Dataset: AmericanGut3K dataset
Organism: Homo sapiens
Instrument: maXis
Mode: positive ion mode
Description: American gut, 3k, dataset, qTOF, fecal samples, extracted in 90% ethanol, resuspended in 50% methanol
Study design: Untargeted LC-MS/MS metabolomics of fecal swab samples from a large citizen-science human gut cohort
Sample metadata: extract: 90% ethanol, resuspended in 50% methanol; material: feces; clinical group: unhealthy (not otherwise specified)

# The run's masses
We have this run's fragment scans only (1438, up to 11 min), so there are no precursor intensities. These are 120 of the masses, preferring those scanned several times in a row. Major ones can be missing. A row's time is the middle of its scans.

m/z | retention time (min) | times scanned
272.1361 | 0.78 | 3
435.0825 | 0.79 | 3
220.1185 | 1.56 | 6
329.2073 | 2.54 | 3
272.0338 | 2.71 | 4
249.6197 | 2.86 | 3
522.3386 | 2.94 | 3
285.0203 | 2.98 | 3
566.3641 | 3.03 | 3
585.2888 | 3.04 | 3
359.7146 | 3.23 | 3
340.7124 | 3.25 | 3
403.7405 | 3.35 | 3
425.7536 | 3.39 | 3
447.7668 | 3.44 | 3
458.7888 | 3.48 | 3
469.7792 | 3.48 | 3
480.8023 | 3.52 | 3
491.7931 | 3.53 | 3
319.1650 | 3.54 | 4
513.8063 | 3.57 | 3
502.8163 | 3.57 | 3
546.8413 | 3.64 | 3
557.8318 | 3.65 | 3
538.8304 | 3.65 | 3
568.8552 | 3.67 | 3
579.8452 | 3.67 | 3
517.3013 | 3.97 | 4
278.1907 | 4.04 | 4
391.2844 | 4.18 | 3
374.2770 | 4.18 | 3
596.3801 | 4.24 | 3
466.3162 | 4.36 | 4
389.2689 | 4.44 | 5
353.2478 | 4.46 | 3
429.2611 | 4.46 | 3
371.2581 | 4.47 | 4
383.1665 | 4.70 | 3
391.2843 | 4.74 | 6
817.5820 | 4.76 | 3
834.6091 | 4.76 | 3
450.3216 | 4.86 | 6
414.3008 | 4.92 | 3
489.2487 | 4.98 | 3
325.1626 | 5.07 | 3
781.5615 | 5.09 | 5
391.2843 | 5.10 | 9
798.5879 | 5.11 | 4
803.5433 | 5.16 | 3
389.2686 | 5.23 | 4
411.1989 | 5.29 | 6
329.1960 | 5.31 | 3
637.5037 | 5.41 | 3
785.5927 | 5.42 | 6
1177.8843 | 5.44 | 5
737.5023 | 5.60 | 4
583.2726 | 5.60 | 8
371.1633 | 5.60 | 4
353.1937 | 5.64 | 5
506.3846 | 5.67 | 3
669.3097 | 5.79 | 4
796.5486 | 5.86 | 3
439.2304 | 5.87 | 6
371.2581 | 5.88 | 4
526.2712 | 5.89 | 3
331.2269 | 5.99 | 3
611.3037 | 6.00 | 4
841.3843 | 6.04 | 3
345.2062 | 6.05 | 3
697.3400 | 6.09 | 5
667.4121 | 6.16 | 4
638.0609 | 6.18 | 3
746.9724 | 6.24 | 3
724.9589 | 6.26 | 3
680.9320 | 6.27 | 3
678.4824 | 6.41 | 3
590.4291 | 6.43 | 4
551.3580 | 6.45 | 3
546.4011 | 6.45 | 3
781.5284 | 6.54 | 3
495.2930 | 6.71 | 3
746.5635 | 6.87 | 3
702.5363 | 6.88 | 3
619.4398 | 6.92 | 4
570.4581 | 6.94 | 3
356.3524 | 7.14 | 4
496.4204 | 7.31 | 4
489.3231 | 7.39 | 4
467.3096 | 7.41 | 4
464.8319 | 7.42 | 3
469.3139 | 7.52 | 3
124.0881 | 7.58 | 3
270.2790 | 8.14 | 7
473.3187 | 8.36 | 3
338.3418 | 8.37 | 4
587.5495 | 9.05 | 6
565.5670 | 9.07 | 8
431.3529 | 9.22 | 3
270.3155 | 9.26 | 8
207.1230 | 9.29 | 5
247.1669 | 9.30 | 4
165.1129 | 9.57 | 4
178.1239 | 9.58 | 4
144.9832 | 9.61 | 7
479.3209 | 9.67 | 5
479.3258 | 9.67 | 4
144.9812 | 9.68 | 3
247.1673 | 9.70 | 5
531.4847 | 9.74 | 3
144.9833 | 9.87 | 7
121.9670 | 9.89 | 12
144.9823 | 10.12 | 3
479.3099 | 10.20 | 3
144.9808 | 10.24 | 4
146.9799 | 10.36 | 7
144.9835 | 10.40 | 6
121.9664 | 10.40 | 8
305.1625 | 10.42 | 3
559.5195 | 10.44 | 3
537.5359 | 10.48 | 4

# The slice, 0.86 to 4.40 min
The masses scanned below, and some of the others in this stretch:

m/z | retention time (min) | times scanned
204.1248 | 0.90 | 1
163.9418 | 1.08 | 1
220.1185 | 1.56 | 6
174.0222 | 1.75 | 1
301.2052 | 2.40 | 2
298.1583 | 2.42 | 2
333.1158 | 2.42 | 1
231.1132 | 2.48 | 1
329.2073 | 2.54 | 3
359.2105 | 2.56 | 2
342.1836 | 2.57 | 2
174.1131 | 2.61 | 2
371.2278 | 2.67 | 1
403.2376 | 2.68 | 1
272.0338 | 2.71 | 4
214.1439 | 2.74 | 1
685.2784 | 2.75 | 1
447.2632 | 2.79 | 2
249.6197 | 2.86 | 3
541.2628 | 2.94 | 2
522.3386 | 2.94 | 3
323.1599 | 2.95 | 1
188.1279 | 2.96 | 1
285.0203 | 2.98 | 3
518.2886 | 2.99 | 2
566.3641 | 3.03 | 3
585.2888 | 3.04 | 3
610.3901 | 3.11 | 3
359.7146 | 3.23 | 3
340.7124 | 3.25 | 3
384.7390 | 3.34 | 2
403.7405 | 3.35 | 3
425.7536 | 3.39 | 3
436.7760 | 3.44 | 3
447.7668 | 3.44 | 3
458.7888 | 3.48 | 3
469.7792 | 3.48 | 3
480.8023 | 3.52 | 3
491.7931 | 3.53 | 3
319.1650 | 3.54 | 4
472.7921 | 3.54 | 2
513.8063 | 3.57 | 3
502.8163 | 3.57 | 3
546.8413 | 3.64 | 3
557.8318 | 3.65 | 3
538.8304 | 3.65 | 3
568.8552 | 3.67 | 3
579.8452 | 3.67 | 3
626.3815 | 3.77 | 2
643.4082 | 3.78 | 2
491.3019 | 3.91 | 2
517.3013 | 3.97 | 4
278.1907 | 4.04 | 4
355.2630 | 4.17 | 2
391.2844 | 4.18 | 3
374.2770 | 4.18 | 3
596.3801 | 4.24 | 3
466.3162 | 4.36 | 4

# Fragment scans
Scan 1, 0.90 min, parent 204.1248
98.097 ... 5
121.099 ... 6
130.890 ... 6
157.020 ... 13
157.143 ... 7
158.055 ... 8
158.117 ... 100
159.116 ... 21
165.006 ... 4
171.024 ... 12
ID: By mass alone: 159.116 C12H15+.

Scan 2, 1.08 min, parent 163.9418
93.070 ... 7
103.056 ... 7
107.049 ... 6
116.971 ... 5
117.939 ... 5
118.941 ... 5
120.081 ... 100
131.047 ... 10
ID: No confident match or formula.

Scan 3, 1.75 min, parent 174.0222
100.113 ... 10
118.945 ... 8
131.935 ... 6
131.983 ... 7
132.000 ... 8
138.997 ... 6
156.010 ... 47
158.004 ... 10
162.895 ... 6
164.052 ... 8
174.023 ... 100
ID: Ion C6H8NO3S+, likely [M+H]+ of C6H7NO3S; structure open.

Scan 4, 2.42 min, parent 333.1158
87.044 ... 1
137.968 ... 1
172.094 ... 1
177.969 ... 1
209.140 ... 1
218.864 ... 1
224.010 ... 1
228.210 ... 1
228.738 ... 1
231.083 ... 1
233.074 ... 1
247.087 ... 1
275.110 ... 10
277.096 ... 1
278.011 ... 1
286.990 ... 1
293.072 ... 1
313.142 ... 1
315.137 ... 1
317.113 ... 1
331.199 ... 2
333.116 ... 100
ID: Best ion formula, uncertain: C12H22NaO9+. (p = 0.56).
Peak assignments: 333.116 C12H22NaO9+ (precursor) | 275.110 C10H20NaO7+ | 231.083 C8H16NaO6+ | 87.044 C4H7O2+

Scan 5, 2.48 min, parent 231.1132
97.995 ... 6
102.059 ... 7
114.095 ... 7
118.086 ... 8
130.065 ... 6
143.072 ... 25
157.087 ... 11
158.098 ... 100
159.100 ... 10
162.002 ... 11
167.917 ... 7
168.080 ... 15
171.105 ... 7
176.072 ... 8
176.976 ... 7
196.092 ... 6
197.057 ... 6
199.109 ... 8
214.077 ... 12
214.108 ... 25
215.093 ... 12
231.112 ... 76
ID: Ion C13H15N2O2+, likely [M+H]+ of C13H14N2O2; structure open.

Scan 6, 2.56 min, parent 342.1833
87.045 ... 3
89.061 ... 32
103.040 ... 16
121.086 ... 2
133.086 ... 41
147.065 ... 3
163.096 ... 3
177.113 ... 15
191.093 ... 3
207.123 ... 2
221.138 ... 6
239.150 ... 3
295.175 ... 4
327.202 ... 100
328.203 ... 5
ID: Reads as magnesium adduct ion (MgC18H28N3S+). (p = 0.64)

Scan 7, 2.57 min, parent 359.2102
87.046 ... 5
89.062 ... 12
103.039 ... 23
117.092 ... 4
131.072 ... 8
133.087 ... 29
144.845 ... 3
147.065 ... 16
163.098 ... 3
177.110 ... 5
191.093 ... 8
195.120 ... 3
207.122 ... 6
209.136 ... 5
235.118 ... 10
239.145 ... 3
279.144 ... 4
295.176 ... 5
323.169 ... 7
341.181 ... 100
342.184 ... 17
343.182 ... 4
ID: Reads as magnesium adduct ion (MgC17H35O4S+). (p = 0.81)

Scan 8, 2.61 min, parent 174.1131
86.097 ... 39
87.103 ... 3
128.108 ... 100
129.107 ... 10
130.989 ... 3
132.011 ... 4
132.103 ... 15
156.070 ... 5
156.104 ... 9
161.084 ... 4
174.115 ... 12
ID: Best ion formula, uncertain: C8H16NO3+. This scan alone may not settle the call.

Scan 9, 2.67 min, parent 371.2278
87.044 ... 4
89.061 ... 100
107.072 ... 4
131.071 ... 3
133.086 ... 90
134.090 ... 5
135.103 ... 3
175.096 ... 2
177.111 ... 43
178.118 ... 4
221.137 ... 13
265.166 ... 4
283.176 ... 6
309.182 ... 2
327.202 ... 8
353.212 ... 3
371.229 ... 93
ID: Composition C16H35O9+; not identified further. (p = 0.99).
Peak assignments: 371.229 C16H35O9+ (precursor) | 283.176 C12H27O7+ | 221.137 C10H21O5+ | 177.111 C8H17O4+ | 133.086 C6H13O3+

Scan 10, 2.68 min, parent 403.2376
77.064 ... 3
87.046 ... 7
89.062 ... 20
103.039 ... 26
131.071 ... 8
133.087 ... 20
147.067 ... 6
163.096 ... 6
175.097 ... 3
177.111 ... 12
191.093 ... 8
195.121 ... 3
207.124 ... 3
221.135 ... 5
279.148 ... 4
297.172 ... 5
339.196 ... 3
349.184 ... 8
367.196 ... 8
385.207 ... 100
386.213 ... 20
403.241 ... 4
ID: Reads as magnesium adduct ion (MgC14H36N4O6Na+). (p = 0.73)

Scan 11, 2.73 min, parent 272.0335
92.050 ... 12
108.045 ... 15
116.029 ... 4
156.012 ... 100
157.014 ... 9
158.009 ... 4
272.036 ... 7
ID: Ranked ion formulas (unconfirmed): C9H10N3O5S+ 0.25.

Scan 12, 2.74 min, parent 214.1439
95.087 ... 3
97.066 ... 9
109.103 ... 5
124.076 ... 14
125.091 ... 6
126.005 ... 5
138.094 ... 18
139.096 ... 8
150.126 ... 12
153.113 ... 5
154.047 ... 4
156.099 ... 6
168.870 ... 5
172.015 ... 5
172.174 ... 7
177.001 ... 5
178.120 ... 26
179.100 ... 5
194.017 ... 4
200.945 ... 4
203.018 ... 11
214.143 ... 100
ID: Composition C11H20NO3+; not identified further. This scan alone may not settle the call.

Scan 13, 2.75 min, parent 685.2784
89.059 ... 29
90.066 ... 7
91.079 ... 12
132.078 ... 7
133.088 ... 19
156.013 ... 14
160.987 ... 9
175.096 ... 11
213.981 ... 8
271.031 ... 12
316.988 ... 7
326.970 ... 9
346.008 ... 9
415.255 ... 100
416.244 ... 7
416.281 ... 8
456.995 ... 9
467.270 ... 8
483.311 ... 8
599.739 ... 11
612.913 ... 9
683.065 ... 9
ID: By mass alone: 89.059 C4H9O2+. Often a marker: 89.059 (polyethylene glycol unit); isomers are possible.

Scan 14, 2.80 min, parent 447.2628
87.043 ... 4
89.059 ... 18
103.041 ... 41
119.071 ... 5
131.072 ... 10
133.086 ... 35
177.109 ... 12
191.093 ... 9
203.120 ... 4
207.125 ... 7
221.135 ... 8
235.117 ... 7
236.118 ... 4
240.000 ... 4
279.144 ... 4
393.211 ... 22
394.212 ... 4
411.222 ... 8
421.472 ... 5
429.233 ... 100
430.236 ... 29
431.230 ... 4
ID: By mass alone: 133.086 C6H13O3+, 89.059 C4H9O2+. Often a marker: 133.086 (polyethylene glycol unit), 89.059 (polyethylene glycol unit); isomers are possible.

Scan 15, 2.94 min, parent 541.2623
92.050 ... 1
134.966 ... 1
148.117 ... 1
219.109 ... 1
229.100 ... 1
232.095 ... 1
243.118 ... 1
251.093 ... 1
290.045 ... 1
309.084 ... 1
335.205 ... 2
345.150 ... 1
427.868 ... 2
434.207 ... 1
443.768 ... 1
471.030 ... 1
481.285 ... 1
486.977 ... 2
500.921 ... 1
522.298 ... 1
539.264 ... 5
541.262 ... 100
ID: Best ion formula, uncertain: C22H46KO12+. This scan alone may not settle the call.

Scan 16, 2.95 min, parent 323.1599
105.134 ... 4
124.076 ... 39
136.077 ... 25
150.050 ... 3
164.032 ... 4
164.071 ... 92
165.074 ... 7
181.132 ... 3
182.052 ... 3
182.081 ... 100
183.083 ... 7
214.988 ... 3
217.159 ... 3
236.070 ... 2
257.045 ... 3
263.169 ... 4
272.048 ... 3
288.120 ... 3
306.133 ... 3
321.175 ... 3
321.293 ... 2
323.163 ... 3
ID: Best ion formula, uncertain: C16H23N2O5+. This scan alone may not settle the call. (p = 0.81).
Peak assignments: 323.163 C16H23N2O5+ (precursor) | 182.081 C9H12NO3+ | 124.076 C7H10NO+

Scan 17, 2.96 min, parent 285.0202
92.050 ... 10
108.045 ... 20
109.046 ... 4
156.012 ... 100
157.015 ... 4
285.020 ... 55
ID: Likely Sulfachloropyridazine, Nc1ccc(S(=O)(=O)Nc2ccc(Cl)nn2)cc1 or a close isomer (C10H9ClN4O2S, [M+H]+). This scan alone may not settle the call. (p = 0.86).
Peak assignments: 285.020 C10H10ClN4O2S+ (precursor) | 156.012 C6H6NO2S+

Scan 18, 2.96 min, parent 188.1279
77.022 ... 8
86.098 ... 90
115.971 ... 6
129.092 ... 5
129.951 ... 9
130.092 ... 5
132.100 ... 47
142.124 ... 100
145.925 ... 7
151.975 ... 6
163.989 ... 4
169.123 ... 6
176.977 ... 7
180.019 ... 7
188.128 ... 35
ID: Composition C9H18NO3+; not identified further. This scan alone may not settle the call.

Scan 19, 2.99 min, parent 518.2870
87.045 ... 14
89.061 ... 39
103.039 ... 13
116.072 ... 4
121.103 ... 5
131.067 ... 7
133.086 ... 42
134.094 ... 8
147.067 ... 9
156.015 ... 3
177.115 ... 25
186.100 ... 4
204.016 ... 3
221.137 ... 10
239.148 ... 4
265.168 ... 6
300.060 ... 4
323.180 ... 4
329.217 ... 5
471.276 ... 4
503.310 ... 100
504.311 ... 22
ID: By mass alone: 133.086 C6H13O3+, 103.039 C4H7O3+. Often a marker: 133.086 (polyethylene glycol unit); isomers are possible.

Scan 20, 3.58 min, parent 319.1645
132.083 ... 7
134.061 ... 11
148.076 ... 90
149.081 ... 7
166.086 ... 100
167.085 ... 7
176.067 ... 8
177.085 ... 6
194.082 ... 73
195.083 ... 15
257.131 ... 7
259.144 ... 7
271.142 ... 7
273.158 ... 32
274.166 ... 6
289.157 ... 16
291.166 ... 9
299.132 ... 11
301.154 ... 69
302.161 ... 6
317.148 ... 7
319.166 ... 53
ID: Ion C17H23N2O4+, likely [M+H]+ of C17H22N2O4; structure open. (p = 0.93).
Peak assignments: 319.166 C17H23N2O4+ (precursor) | 301.154 C17H21N2O3+ | 273.158 C16H21N2O2+ | 271.142 C16H19N2O2+ | 259.144 C15H19N2O2+ | 167.085 C13H11+ | 166.086 C9H12NO2+ | 148.076 C9H10NO+

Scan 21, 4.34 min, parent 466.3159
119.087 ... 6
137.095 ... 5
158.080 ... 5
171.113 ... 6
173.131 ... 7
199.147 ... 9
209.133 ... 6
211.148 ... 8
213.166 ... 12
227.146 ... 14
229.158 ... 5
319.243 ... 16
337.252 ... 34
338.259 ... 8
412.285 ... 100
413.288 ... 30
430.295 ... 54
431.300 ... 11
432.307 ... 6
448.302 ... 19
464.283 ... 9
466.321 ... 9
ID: Putatively glycocholic acid (C26H43NO6, [M+H]+): CC(CCC(=O)NCC(=O)O)C1CCC2C3C(O)CC4CC(O)CCC4(C)C3CC(O)C12C.
Peak assignments: 430.295 C26H40NO4+ | 412.285 C26H38NO3+ | 337.252 C24H33O+ | 319.243 C24H31+ | 229.158 C16H21O+ | 211.148 C16H19+ | 209.133 C16H17+ | 199.147 C15H19+ | 173.131 C13H17+ | 158.080 C7H12NO3+ (piece *C(C)CCC(=O)NCC(=O)O)

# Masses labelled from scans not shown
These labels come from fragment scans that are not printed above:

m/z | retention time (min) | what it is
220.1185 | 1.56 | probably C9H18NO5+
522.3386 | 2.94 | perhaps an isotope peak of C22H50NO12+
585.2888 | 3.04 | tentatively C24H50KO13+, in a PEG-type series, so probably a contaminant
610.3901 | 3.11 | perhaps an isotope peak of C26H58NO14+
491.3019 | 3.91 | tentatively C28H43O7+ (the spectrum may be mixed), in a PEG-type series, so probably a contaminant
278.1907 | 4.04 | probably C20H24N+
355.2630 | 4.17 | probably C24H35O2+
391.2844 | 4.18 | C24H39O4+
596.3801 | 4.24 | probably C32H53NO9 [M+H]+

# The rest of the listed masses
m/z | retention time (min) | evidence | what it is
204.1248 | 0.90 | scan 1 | unknown
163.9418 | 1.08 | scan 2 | unknown
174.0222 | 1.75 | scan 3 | probably C6H7NO3S [M+H]+
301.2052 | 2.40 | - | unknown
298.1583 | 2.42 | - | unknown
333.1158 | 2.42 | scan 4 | tentatively C12H22NaO9+
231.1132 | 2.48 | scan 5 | probably C13H14N2O2 [M+H]+
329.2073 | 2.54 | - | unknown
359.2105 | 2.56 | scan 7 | probably a magnesium adduct ion
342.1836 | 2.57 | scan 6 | probably a magnesium adduct ion
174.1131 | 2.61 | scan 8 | tentatively C8H16NO3+
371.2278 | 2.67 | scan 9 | C16H35O9+
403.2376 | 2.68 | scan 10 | probably a magnesium adduct ion
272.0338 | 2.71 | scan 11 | unknown
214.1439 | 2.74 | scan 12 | probably C11H20NO3+
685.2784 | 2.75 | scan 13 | unknown
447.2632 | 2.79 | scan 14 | unknown
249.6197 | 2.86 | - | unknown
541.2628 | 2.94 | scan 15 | tentatively C22H46KO12+, in a PEG-type series, so probably a contaminant
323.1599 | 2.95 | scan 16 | tentatively C16H23N2O5+
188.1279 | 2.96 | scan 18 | probably C9H18NO3+
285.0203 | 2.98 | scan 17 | likely Sulfachloropyridazine or an isomer, C10H9ClN4O2S [M+H]+, often an added standard
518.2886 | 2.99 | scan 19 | unknown
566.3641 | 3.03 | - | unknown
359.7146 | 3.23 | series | probably an ethoxylated polymer, one of a series 44.026 Da apart in neutral mass
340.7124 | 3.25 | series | probably an ethoxylated polymer, one of a series 44.026 Da apart in neutral mass
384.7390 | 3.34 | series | probably an ethoxylated polymer, one of a series 44.026 Da apart in neutral mass
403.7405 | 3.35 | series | probably an ethoxylated polymer, one of a series 44.026 Da apart in neutral mass
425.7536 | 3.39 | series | probably an ethoxylated polymer, one of a series 44.026 Da apart in neutral mass
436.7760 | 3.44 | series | probably an ethoxylated polymer, one of a series 44.026 Da apart in neutral mass
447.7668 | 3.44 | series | probably an ethoxylated polymer, one of a series 44.026 Da apart in neutral mass
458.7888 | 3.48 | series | probably an ethoxylated polymer, one of a series 44.026 Da apart in neutral mass
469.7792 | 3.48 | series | probably an ethoxylated polymer, one of a series 44.026 Da apart in neutral mass
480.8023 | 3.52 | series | probably an ethoxylated polymer, one of a series 44.026 Da apart in neutral mass
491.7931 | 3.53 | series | probably an ethoxylated polymer, one of a series 44.026 Da apart in neutral mass
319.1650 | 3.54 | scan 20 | probably C17H22N2O4 [M+H]+
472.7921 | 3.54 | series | probably an ethoxylated polymer, one of a series 44.026 Da apart in neutral mass
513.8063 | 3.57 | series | probably an ethoxylated polymer, one of a series 44.026 Da apart in neutral mass
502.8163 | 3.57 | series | probably an ethoxylated polymer, one of a series 44.026 Da apart in neutral mass
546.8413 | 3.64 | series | probably an ethoxylated polymer, one of a series 44.026 Da apart in neutral mass
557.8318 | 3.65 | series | probably an ethoxylated polymer, one of a series 44.026 Da apart in neutral mass
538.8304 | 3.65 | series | probably an ethoxylated polymer, one of a series 44.026 Da apart in neutral mass
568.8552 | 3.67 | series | probably an ethoxylated polymer, one of a series 44.026 Da apart in neutral mass
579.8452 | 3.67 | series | probably an ethoxylated polymer, one of a series 44.026 Da apart in neutral mass
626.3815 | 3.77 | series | probably an ethoxylated polymer, one of a series 44.026 Da apart in neutral mass
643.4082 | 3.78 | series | probably an ethoxylated polymer, one of a series 44.026 Da apart in neutral mass
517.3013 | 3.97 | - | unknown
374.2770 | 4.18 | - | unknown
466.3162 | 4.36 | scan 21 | putatively glycocholic acid, C26H43NO6 [M+H]+